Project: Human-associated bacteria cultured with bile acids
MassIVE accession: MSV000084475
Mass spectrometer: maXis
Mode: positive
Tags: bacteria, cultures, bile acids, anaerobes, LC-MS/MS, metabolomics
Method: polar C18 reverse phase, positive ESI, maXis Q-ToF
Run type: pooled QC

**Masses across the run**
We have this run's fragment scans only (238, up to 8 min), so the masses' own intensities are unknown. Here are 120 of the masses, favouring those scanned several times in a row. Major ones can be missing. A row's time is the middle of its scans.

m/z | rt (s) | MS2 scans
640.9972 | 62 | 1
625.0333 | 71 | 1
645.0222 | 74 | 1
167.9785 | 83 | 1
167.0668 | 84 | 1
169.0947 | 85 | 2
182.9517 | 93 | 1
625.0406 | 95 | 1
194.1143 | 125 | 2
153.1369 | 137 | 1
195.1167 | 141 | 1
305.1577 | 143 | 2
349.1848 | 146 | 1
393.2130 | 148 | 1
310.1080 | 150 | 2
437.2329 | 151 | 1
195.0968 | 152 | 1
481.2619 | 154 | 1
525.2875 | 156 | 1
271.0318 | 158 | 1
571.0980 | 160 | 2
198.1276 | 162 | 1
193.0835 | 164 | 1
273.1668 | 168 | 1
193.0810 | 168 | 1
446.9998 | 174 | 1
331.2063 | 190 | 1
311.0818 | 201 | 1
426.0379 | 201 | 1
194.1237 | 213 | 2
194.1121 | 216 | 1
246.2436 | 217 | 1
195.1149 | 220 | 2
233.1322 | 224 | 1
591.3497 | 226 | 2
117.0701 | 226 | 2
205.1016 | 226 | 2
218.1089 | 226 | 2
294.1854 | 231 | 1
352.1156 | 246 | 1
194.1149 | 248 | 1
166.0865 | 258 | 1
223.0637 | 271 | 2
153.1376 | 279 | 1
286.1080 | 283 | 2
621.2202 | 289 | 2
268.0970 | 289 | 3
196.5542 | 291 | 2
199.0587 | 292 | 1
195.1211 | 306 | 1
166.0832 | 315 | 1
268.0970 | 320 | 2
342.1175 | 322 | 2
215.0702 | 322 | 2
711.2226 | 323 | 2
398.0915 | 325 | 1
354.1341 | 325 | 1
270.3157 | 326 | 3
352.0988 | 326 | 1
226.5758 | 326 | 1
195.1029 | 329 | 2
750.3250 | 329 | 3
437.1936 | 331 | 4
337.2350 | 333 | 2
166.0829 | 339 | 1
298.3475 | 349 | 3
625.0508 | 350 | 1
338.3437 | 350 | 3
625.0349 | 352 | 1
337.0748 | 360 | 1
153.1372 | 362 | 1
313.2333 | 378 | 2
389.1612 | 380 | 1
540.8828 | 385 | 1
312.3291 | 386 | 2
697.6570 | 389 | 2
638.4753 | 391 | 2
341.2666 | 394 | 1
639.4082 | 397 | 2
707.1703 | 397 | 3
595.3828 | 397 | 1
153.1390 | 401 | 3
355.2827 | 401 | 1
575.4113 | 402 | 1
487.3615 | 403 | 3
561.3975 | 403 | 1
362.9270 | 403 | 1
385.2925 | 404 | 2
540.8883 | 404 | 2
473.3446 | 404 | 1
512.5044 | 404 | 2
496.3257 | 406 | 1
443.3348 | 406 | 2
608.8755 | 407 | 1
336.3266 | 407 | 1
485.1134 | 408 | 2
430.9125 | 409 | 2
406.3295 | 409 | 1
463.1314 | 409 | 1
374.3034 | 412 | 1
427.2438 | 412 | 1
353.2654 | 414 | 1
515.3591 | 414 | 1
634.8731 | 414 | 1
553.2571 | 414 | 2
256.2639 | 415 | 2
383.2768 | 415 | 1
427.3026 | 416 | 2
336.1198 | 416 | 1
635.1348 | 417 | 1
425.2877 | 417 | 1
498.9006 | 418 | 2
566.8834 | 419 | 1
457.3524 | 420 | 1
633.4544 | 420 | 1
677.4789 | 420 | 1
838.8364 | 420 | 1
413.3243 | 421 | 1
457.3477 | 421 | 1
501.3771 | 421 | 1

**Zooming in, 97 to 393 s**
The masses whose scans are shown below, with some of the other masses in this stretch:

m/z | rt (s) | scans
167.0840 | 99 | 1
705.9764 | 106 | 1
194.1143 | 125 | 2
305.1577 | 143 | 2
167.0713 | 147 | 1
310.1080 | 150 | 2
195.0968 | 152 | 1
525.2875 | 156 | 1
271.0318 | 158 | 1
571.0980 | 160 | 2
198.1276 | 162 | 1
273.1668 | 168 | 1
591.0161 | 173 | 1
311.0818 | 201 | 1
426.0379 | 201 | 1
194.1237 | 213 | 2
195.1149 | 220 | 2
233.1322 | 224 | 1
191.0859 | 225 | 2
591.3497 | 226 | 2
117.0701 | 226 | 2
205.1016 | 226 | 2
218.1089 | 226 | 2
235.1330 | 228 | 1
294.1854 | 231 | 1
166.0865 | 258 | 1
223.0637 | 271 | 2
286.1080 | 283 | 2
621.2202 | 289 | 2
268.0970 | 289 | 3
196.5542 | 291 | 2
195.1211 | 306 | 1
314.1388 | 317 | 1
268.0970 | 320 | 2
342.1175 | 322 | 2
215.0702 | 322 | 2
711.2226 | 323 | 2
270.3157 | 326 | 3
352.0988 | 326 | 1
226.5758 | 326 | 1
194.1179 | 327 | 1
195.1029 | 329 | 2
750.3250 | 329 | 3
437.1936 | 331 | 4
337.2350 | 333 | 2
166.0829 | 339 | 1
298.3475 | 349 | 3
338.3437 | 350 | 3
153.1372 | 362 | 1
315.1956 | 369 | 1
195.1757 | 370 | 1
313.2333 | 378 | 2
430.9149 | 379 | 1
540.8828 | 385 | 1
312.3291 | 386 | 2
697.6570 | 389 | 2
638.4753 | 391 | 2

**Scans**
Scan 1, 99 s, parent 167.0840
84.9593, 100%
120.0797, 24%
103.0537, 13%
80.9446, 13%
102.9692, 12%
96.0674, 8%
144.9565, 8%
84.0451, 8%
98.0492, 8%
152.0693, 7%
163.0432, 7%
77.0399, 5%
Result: Small ions: 103.0537 C8H7+, 84.0451 C4H6NO+.

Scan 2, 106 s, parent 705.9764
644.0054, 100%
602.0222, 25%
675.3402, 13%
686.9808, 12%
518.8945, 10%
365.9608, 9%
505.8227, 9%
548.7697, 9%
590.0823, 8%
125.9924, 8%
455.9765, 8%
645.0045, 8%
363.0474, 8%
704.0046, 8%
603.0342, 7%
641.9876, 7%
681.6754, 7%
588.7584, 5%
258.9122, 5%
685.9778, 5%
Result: Ion C19H22FKNO20S2+; neutral C19H22FNO20S2, RDBE 9; structure open.
Fragment ions:
  602.0222 C17H22FKNO17S+
  644.0054 C19H22FKO19S+•
  686.9808 C19H22KNO20S2+•

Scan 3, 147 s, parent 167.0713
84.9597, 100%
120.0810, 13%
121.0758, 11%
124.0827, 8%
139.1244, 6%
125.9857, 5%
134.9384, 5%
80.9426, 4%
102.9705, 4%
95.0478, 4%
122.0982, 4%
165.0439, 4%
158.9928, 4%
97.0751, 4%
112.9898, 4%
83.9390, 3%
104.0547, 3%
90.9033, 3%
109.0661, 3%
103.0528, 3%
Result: No annotation.

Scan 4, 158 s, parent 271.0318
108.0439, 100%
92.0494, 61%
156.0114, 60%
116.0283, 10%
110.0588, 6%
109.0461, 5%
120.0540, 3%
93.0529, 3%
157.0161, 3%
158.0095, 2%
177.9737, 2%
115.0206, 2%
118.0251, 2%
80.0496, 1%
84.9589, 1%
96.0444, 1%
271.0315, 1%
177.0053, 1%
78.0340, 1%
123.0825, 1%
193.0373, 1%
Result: Level 2: sulfamethizole | C9H10N4O2S2 | [M+H]+ | Cc1nnc(NS(=O)(=O)c2ccc(N)cc2)s1.
Fragment ions:
  92.0494 C6H6N+ (piece *c1ccc(N)cc1)
  108.0439 C6H6NO+
  116.0283 C3H6N3S+
  156.0114 C6H6NO2S+ (piece *S(=O)(=O)c1ccc(N)cc1)
  271.0315 precursor

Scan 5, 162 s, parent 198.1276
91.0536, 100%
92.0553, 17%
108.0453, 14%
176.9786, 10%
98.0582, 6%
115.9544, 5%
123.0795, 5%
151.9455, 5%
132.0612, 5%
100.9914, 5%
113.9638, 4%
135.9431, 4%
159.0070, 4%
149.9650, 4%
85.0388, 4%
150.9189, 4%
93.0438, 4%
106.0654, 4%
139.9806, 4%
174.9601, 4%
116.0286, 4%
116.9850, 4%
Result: Composition C14H16N+; not identified further. Confidence 0.99.
Fragment ions:
  91.0536 C7H7+
  106.0654 C7H8N+

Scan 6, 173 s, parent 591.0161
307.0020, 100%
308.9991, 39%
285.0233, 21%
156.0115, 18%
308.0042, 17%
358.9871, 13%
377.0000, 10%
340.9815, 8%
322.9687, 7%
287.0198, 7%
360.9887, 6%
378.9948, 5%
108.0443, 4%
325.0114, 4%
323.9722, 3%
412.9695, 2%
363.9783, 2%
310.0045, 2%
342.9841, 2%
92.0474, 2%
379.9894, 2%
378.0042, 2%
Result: Composition C20H18Cl2N8NaO4S2+; not identified further. Confidence 0.97. Class: Benzene and substituted derivatives.
Fragment ions:
  108.0443 C6H6NO+

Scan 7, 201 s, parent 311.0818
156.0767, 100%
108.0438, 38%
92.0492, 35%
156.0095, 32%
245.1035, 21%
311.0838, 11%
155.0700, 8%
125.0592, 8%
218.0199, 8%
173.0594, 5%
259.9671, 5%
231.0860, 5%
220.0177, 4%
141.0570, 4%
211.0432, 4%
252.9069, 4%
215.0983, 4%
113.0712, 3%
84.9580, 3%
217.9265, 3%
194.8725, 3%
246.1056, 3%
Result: Formula C12H14N4O4S, ion [M+H]+. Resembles Sulfadimethoxine (COc1cc(NS(=O)(=O)c2ccc(N)cc2)nc(OC)n1) but not peak for peak; possibly an isomer. The spectrum does not separate it from Sulfadoxine (COc1ncnc(NS(=O)(=O)c2ccc(N)cc2)c1OC). Belongs to Benzenoids / Benzene and substituted derivatives.
Fragment ions:
  92.0492 C6H6N+
  108.0438 C6H6NO+
  125.0592 C7H9O2+
  155.0700 C8H11O3+
  156.0095 C4H4N4OS+•
  156.0767 C6H10N3O2+
  245.1035 C12H13N4O2+
  311.0838 precursor

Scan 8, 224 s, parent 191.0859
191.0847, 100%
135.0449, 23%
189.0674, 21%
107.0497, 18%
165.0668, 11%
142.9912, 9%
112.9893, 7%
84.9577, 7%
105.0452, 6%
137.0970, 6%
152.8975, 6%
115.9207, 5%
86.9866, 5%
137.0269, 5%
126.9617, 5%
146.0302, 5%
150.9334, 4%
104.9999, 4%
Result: Composition C15H11+; not identified further. This scan alone may not settle the call.

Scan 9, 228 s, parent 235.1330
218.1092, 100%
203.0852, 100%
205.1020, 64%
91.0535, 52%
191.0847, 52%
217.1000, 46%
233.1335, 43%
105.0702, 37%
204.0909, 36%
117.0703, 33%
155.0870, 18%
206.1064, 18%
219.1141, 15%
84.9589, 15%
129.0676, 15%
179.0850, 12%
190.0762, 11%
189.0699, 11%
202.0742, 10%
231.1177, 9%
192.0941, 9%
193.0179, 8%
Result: Best ion formula, uncertain: C14H19O3+. Some main peaks are unassigned, so the spectrum may be mixed.

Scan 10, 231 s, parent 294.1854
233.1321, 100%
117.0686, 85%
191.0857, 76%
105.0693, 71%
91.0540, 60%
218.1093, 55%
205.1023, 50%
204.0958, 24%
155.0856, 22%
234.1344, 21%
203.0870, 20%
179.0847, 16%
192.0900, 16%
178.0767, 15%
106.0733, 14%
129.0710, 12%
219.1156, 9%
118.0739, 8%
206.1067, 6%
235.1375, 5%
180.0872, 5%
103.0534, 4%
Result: Composition C20H24NO+; not identified further. Confidence 1.00. Class: Dibenzocycloheptenes.
Fragment ions:
  91.0540 C7H7+
  103.0534 C8H7+
  105.0693 C8H9+
  155.0856 C12H11+
  178.0767 C14H10+•
  179.0847 C14H11+
  191.0857 C15H11+
  205.1023 C16H13+
  218.1093 C17H14+•
  233.1321 C18H17+

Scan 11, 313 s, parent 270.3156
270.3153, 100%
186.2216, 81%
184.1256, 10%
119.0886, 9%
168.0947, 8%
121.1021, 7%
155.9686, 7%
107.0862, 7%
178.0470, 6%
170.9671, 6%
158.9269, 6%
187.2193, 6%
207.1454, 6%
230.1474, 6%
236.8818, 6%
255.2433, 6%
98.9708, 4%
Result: Composition C18H40N+; not identified further. Confidence 0.95. Class: Organonitrogen compounds.
Fragment ions:
  186.2216 C12H28N+
  270.3153 precursor

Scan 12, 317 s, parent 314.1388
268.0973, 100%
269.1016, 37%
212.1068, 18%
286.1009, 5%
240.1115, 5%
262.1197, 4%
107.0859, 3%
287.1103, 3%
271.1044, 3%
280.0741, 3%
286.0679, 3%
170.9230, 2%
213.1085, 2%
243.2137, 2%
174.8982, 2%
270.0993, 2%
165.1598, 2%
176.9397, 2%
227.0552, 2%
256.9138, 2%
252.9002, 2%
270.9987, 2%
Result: Likely Coumarin 314, CCOC(=O)c1cc2cc3c4c(c2oc1=O)CCCN4CCC3 (C18H19NO4, [M+H]+). Confidence 0.85. Class: Coumarins and derivatives. This scan alone may not settle the call.
Structure candidates for C18H19NO4 [M+H]+, most likely first:
  Coumarin 314, CCOC(=O)c1cc2cc3c4c(c2oc1=O)CCCN4CCC3, p=85%
  none of these, p=15%
Fragment ions:
  212.1068 C14H14NO+
  268.0973 C16H14NO3+

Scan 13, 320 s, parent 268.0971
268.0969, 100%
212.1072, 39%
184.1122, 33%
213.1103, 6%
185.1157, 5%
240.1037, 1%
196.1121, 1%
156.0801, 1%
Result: Composition C16H14NO3+; not identified further. Confidence 0.99. Class: Coumarins and derivatives.
Fragment ions:
  184.1122 C13H14N+
  212.1072 C14H14NO+
  268.0969 precursor

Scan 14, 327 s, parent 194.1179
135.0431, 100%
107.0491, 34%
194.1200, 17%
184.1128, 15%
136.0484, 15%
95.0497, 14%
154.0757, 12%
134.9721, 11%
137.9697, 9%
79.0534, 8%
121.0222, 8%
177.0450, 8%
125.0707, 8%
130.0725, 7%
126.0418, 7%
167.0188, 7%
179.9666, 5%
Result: Composition C11H16NO2+; not identified further. Confidence 0.99.
Fragment ions:
  79.0534 C6H7+
  95.0497 C6H7O+
  107.0491 C7H7O+
  135.0431 C8H7O2+

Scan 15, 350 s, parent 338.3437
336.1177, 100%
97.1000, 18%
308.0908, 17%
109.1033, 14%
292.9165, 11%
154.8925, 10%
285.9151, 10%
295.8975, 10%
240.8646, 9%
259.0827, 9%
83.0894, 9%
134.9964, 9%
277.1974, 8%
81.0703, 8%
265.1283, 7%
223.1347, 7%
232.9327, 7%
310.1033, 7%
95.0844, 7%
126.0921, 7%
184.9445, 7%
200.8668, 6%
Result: Composition C22H44NO+; not identified further. This scan alone may not settle the call. Some main peaks are unassigned, so the spectrum may be mixed.

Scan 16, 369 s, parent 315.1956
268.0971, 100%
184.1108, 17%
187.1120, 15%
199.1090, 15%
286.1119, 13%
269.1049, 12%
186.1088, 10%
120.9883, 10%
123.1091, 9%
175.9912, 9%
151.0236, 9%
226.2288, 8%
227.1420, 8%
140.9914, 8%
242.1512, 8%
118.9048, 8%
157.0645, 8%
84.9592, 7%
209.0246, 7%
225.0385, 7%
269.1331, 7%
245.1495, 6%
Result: Best ion formula, uncertain: C20H27O3+. Some main peaks are unassigned, so the spectrum may be mixed.

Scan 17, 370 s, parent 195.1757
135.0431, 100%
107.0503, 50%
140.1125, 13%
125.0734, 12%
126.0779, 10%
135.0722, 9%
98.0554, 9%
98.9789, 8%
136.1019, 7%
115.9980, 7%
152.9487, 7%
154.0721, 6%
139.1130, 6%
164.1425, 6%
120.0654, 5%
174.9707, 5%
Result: Composition C13H23O+; not identified further. This scan alone may not settle the call. Some main peaks are unassigned, so the spectrum may be mixed.

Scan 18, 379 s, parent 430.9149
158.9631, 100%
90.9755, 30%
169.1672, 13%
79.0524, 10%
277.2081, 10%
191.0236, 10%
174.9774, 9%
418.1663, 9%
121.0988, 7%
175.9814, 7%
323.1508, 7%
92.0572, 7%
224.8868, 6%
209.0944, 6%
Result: Reads as salt cluster ion. This scan alone may not settle the call. Confidence 0.77.

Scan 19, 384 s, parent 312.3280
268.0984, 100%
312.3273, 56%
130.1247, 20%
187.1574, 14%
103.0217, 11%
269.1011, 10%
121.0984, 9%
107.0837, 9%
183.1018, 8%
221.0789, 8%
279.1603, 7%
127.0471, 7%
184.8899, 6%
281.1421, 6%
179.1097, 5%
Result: Best ion formula, uncertain: C20H42NO+. This scan alone may not settle the call. Some main peaks are unassigned, so the spectrum may be mixed.

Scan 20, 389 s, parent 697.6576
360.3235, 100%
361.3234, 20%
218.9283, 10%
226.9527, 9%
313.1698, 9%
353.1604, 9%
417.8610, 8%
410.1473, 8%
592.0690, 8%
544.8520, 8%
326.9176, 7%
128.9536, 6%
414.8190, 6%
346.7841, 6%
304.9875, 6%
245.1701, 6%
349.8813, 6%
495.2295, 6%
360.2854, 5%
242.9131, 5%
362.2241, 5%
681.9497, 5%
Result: Composition C44H86N2NaO2+; not identified further. This scan alone may not settle the call. Confidence 0.96.
Fragment ions:
  360.2854 C21H39NNaO2+
  360.3235 C22H43NNaO+
  361.3234 C23H41N2O+

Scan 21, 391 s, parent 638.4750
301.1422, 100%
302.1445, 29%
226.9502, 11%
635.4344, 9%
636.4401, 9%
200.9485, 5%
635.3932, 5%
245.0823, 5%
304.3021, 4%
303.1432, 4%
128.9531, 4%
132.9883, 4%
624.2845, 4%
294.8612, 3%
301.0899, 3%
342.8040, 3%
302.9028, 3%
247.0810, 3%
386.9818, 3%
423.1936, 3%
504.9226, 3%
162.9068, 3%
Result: Best ion formula, uncertain: C33H69NO8P+. This scan alone may not settle the call.

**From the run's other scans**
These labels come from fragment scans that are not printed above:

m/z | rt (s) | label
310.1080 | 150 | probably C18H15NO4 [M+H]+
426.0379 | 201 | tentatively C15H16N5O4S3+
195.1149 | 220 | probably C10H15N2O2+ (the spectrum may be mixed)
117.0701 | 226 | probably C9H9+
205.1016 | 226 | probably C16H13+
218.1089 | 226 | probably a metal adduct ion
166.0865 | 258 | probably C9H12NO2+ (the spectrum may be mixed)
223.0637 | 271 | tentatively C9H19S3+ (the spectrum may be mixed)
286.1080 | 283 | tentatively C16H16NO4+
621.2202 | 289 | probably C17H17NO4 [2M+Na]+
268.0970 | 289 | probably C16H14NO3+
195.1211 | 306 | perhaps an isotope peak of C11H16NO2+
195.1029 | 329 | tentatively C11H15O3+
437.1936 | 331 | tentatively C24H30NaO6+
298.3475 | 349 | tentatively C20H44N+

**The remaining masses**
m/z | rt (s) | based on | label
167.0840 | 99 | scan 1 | unknown
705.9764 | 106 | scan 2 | C19H22FKNO20S2+
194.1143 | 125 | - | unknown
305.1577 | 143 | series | probably a PEG-type polymer or detergent, in a series 44.026 Da apart in neutral mass
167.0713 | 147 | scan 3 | unknown
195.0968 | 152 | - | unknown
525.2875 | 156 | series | probably a PEG-type polymer or detergent, in a series 44.026 Da apart in neutral mass
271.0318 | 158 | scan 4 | putatively sulfamethizole, C9H10N4O2S2 [M+H]+, often an added standard
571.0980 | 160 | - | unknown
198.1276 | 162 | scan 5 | C14H16N+
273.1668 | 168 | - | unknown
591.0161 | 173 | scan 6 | C20H18Cl2N8NaO4S2+
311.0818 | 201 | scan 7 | tentatively Sulfadimethoxine or an isomer, C12H14N4O4S [M+H]+, often an added standard
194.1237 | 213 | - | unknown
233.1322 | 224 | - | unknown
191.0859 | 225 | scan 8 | probably C15H11+
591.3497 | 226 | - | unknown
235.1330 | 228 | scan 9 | tentatively C14H19O3+ (the spectrum may be mixed)
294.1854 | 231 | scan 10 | C20H24NO+
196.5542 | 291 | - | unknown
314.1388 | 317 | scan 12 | likely Coumarin 314, C18H19NO4 [M+H]+, usually a lab contaminant
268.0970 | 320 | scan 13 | C16H14NO3+
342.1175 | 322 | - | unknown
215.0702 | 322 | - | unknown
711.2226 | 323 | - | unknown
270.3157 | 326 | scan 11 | C18H40N+
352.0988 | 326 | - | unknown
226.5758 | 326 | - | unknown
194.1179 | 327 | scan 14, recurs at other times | C11H16NO2+ (perhaps background, or a peak's tail)
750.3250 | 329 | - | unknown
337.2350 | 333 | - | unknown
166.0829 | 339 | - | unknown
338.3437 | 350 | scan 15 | probably C22H44NO+ (the spectrum may be mixed)
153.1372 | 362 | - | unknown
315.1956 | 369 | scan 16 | tentatively C20H27O3+ (the spectrum may be mixed)
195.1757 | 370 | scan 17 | probably C13H23O+ (the spectrum may be mixed)
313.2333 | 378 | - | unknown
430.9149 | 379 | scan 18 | probably a salt cluster ion
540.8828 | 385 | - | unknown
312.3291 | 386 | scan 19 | tentatively C20H42NO+ (the spectrum may be mixed)
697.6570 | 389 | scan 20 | probably C44H86N2NaO2+
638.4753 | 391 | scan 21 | tentatively C33H69NO8P+